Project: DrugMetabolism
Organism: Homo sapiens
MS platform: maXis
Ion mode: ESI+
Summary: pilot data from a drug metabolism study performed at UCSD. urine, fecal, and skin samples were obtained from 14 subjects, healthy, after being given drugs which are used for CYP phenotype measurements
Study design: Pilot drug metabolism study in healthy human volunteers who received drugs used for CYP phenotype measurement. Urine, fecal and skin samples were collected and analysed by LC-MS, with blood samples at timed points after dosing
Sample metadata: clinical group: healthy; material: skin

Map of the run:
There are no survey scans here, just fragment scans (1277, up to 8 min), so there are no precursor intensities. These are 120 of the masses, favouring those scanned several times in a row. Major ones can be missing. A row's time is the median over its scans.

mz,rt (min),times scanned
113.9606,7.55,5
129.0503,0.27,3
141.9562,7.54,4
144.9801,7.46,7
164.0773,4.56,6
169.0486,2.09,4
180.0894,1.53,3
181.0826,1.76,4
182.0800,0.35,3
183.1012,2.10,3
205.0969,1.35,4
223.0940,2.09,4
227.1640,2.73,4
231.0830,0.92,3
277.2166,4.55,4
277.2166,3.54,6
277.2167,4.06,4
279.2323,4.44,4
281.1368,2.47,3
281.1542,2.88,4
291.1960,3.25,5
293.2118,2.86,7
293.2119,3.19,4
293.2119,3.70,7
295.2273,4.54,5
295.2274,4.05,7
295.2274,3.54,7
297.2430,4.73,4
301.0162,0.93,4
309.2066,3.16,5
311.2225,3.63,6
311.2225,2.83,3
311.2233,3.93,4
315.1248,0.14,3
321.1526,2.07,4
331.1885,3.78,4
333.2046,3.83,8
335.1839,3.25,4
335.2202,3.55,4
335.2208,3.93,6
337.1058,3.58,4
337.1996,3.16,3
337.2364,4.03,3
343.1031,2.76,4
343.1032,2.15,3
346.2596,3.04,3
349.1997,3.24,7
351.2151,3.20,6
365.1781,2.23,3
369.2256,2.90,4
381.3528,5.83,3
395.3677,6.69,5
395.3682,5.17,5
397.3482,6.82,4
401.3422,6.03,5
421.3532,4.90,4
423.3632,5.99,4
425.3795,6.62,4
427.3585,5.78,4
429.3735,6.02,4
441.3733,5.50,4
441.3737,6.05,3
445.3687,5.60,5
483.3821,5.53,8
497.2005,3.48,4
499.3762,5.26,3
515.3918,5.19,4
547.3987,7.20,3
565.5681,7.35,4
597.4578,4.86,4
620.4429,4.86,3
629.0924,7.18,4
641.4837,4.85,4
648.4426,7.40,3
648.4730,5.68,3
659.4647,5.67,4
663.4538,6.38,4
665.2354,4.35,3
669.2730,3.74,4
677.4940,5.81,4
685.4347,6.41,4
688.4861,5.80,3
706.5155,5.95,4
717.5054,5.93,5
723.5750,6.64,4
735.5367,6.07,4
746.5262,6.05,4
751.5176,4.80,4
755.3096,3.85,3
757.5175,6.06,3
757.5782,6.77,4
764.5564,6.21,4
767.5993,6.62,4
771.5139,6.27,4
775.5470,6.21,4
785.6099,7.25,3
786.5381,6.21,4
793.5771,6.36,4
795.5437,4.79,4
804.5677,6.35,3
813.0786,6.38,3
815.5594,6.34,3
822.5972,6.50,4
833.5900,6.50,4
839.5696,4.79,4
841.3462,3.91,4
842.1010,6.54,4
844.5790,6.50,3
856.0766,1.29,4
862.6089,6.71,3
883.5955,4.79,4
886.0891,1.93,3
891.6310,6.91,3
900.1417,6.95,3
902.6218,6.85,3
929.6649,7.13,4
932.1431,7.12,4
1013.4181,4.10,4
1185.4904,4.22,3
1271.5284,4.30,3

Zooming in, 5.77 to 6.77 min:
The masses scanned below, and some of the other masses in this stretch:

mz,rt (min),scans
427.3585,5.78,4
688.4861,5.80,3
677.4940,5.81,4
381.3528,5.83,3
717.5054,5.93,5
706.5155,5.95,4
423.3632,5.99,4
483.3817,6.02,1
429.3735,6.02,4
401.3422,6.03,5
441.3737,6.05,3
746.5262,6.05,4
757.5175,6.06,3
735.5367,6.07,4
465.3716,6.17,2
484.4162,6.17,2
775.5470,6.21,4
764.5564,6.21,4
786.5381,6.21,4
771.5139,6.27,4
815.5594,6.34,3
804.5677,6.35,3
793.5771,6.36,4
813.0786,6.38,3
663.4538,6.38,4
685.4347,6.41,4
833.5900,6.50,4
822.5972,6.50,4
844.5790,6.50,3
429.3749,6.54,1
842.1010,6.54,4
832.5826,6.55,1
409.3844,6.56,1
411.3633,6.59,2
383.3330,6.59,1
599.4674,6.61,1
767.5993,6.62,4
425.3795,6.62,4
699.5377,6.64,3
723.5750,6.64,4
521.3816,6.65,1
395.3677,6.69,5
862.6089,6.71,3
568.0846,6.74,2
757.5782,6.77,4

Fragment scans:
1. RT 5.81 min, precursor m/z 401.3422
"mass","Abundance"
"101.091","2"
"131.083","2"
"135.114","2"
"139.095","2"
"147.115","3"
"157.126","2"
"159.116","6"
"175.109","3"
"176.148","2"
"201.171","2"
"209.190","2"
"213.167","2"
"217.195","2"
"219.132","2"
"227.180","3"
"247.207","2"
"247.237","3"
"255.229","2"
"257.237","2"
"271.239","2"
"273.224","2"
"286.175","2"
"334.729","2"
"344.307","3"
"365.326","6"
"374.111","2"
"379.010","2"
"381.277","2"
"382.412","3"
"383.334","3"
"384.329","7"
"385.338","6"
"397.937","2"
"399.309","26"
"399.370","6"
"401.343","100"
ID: Ion formula probably C27H45O2+.

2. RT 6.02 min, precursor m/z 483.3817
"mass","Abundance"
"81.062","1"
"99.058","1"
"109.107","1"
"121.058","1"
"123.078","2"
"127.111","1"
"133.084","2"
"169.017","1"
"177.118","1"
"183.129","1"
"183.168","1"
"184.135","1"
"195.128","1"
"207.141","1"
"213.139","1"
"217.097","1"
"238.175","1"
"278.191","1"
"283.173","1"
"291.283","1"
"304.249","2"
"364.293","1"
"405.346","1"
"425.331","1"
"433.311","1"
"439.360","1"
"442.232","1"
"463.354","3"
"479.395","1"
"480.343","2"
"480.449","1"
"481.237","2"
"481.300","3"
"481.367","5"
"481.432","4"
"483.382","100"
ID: Ion formula probably C30H52NaO3+. Another ion of the same compound would help confirm this.

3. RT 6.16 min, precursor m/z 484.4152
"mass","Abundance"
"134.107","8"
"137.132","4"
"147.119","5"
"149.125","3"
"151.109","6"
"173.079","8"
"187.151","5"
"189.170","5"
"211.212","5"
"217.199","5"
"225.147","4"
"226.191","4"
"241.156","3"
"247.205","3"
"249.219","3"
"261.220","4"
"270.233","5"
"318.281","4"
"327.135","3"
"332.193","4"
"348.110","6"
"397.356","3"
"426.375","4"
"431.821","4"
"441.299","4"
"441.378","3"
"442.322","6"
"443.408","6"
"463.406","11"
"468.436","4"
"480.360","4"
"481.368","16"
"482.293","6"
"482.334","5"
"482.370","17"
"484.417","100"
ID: Ion formula probably C32H54NO2+. Another ion of the same compound would help confirm this.

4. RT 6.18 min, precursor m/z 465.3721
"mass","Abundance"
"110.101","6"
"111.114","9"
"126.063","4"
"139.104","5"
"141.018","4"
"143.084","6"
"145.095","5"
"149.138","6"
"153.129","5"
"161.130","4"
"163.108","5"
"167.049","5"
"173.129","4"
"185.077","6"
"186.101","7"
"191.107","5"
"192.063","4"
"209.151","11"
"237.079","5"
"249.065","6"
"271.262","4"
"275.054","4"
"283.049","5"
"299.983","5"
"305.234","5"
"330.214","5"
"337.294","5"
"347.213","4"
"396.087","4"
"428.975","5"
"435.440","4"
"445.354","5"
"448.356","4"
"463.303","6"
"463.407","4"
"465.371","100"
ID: Ion formula probably C30H50NaO2+. Another ion of the same compound would help confirm this.

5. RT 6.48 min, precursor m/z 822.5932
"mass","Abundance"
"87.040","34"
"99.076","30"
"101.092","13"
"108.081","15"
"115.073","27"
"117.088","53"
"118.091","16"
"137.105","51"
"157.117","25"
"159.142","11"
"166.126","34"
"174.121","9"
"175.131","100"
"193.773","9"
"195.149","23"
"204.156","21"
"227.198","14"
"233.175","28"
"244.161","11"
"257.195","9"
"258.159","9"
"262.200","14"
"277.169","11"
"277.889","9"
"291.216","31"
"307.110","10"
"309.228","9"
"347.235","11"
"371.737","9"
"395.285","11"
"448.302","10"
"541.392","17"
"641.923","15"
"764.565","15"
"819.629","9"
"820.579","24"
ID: Small ions: 174.121 C7H16N3O2+, 108.081 C7H10N+. Formula: undetermined. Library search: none.

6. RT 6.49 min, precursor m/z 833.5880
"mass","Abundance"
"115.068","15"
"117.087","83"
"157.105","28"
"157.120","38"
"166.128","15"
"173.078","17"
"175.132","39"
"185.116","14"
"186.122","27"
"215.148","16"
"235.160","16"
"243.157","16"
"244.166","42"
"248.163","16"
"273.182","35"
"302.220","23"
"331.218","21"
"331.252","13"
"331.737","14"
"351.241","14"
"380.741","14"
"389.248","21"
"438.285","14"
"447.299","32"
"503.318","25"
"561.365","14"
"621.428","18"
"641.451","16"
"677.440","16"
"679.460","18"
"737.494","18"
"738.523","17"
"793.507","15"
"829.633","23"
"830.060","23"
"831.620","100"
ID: Ion formula probably C48H83NO8P+. The selected precursor is its M+1 isotope peak. (p = 0.55)

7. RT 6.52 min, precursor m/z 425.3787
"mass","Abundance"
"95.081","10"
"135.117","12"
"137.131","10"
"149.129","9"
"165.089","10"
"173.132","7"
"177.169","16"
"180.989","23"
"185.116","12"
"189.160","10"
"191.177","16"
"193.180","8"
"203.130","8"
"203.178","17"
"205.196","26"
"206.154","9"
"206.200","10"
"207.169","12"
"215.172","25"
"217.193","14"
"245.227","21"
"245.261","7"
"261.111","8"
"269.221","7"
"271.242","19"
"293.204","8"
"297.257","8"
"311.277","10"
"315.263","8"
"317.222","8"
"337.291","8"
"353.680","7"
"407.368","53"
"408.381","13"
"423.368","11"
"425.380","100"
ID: Composition C30H49O+; not identified further.

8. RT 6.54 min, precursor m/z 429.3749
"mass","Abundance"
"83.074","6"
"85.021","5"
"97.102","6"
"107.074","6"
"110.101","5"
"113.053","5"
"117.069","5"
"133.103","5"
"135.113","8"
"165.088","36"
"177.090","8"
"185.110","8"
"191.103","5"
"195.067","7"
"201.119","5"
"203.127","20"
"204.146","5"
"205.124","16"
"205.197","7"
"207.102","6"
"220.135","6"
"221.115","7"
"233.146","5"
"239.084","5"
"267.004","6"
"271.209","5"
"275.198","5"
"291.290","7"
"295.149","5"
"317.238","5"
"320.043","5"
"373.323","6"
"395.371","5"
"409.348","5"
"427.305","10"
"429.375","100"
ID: Composition C29H49O2+; not identified further. This scan alone may not settle the call.

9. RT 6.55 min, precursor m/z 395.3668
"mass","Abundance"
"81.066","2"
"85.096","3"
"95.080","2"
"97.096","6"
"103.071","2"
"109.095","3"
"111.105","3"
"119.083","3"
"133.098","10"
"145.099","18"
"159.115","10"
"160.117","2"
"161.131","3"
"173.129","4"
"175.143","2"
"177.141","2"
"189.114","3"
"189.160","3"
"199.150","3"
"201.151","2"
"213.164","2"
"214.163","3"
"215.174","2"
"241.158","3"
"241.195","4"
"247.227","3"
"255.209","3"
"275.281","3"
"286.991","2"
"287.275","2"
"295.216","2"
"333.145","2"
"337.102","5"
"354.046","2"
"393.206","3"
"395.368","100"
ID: Ion formula probably C29H47+.

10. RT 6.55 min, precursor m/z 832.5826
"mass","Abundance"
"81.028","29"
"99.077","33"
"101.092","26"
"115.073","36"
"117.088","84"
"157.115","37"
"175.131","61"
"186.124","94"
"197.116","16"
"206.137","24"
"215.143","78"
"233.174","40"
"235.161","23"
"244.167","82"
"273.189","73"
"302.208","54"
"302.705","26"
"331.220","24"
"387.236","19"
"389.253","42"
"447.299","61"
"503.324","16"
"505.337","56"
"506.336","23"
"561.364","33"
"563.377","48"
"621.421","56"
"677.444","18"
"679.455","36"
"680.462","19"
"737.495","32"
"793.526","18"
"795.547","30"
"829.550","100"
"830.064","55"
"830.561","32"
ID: Ion formula probably C48H83NO8P+. This scan alone may not settle the call. (p = 0.72).
Assigned peaks:
  175.131: C9H19O3+
  197.116: C11H17O3+
  206.137: C9H20NO4+
  215.143: C15H19O+
  233.174: C12H25O4+
  244.167: C16H22NO+
  302.208: C19H28NO2+
  503.324: C30H48O4P+
  506.336: C29H49NO4P+
  621.421: C36H62O6P+
  677.444: C39H66O7P+
  680.462: C38H67NO7P+

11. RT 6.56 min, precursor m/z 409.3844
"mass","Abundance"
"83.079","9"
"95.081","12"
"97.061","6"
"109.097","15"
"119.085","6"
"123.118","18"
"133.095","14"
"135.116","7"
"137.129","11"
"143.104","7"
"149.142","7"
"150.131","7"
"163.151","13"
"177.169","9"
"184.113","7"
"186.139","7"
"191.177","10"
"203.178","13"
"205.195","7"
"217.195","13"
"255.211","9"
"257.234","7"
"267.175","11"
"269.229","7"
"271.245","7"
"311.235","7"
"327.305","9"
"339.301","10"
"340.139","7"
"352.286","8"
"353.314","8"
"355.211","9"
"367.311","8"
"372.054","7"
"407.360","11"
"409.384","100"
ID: Ion formula probably C30H49+. This scan alone may not settle the call.

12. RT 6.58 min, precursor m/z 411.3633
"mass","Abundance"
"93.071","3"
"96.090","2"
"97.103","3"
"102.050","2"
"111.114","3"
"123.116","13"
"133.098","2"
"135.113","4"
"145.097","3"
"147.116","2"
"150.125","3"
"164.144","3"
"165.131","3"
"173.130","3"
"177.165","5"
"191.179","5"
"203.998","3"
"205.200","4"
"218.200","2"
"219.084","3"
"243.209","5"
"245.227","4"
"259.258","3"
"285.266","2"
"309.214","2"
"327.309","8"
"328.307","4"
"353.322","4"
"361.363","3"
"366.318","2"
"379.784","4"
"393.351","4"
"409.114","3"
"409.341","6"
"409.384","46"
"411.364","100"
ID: Ion formula probably C29H47O+.

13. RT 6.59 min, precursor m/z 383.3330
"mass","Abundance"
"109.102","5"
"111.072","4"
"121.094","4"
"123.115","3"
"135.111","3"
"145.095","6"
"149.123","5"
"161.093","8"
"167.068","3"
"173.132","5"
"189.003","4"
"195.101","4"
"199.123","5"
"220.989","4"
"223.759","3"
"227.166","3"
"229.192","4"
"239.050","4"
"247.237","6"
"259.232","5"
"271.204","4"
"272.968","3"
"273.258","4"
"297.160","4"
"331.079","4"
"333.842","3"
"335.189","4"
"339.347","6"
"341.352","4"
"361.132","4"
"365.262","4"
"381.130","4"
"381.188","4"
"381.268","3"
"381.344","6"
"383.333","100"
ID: Ion formula probably C27H43O+. This scan alone may not settle the call.

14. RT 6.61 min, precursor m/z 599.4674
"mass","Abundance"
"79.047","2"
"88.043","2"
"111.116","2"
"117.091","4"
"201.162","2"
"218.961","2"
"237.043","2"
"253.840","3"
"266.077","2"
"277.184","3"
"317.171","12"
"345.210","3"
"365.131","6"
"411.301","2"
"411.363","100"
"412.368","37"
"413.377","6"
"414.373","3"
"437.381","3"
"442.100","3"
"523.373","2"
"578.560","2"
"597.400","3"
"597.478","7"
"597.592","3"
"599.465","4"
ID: Ion C38H63O5+, likely [M+H]+ of C38H62O5; structure open. (p = 0.72).
Assigned peaks:
  317.171: C19H25O4+
  411.363: C29H47O+
  413.377: C29H49O+
  599.465: C38H63O5+ precursor
Chance of each structure for C38H62O5 [M+H]+:
  CCC(CCC(C)C1CCC2C3C(=O)C=C4CC(OC(=O)CCCCCCCC(=O)O)CCC4(C)C3CCC12C)C(C)C (in silico) (0.18)
  none of these (0.82)

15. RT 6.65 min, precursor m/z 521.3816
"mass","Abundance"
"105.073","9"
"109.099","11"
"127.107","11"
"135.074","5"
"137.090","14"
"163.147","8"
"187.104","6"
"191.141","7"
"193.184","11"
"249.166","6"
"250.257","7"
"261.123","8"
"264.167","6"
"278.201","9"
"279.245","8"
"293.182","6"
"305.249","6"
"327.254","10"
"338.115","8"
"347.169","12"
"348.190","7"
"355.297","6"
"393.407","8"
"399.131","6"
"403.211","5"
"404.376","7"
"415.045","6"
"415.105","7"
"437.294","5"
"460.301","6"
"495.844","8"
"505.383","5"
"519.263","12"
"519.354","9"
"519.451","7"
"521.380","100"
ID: Ion formula probably C29H54NaO6+. This scan alone may not settle the call.

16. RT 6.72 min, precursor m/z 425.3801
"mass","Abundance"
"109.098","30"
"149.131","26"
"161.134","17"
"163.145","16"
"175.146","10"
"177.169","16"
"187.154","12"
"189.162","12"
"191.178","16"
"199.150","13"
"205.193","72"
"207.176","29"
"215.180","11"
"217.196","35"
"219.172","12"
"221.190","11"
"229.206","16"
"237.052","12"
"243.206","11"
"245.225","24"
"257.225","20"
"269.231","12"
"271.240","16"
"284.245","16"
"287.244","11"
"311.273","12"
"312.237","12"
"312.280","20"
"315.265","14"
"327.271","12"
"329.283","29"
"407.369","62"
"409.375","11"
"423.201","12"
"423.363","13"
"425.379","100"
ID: Ion formula probably C30H49O+. (p = 0.87).
Assigned peaks:
  149.131: C11H17+
  175.146: C13H19+
  189.162: C14H21+
  191.178: C14H23+
  205.193: C15H25+
  215.180: C16H23+
  217.196: C16H25+
  219.172: C15H23O+
  221.190: C15H25O+
  245.225: C18H29+
  257.225: C19H29+
  271.240: C20H31+
  311.273: C23H35+
  315.265: C22H35O+
  329.283: C23H37O+
  407.369: C30H47+
  425.379: C30H49O+ precursor

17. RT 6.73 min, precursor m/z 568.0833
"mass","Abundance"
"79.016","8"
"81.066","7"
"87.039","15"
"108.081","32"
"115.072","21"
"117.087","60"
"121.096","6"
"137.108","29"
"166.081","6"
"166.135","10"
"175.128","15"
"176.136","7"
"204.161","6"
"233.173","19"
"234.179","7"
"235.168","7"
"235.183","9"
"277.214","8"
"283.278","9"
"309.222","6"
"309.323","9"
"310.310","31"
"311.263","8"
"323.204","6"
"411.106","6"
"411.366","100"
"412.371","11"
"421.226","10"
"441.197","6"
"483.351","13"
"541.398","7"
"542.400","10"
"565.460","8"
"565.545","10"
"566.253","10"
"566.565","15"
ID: Small ions: 137.108 C8H13N2+, 108.081 C7H10N+. Formula: undetermined. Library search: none.

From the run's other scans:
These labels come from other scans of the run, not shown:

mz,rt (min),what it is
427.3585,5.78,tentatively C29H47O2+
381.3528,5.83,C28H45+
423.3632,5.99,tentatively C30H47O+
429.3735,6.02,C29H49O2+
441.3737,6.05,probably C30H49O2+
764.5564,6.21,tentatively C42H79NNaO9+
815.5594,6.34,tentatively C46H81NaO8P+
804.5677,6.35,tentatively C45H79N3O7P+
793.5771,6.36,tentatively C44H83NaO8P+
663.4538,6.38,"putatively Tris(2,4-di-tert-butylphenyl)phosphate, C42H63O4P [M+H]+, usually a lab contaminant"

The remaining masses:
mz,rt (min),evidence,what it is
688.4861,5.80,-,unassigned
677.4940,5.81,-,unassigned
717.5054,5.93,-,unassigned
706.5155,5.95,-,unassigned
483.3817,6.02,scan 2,tentatively C30H52NaO3+
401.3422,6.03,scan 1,tentatively C27H45O2+
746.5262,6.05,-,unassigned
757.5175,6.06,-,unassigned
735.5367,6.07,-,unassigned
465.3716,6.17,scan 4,tentatively C30H50NaO2+
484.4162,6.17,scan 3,tentatively C32H54NO2+
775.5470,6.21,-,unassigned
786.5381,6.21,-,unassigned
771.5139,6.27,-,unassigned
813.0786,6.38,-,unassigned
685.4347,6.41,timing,"probably [M+Na]+ of the molecule that gives 663.4538 (putatively Tris(2,4-di-tert-butylphenyl)phosphate), usually a lab contaminant"
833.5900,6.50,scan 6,perhaps an isotope peak of C48H83NO8P+
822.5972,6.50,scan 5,unassigned
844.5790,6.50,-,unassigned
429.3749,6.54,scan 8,probably C29H49O2+
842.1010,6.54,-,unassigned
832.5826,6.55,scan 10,tentatively C48H83NO8P+
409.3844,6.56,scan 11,tentatively C30H49+
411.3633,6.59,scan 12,tentatively C29H47O+
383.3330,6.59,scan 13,tentatively C27H43O+
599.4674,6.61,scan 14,probably C38H62O5 [M+H]+
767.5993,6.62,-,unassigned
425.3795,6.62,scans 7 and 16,probably C30H49O+
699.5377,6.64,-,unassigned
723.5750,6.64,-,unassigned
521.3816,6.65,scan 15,tentatively C29H54NaO6+
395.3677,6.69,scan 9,tentatively C29H47+
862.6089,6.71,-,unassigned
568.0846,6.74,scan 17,unassigned
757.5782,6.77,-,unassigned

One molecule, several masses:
- At 6.38 min, 2 masses probably come from one molecule, putatively Tris(2,4-di-tert-butylphenyl)phosphate (C42H63O4P), usually a lab contaminant: 663.4538 [M+H]+ and 685.4347 [M+Na]+.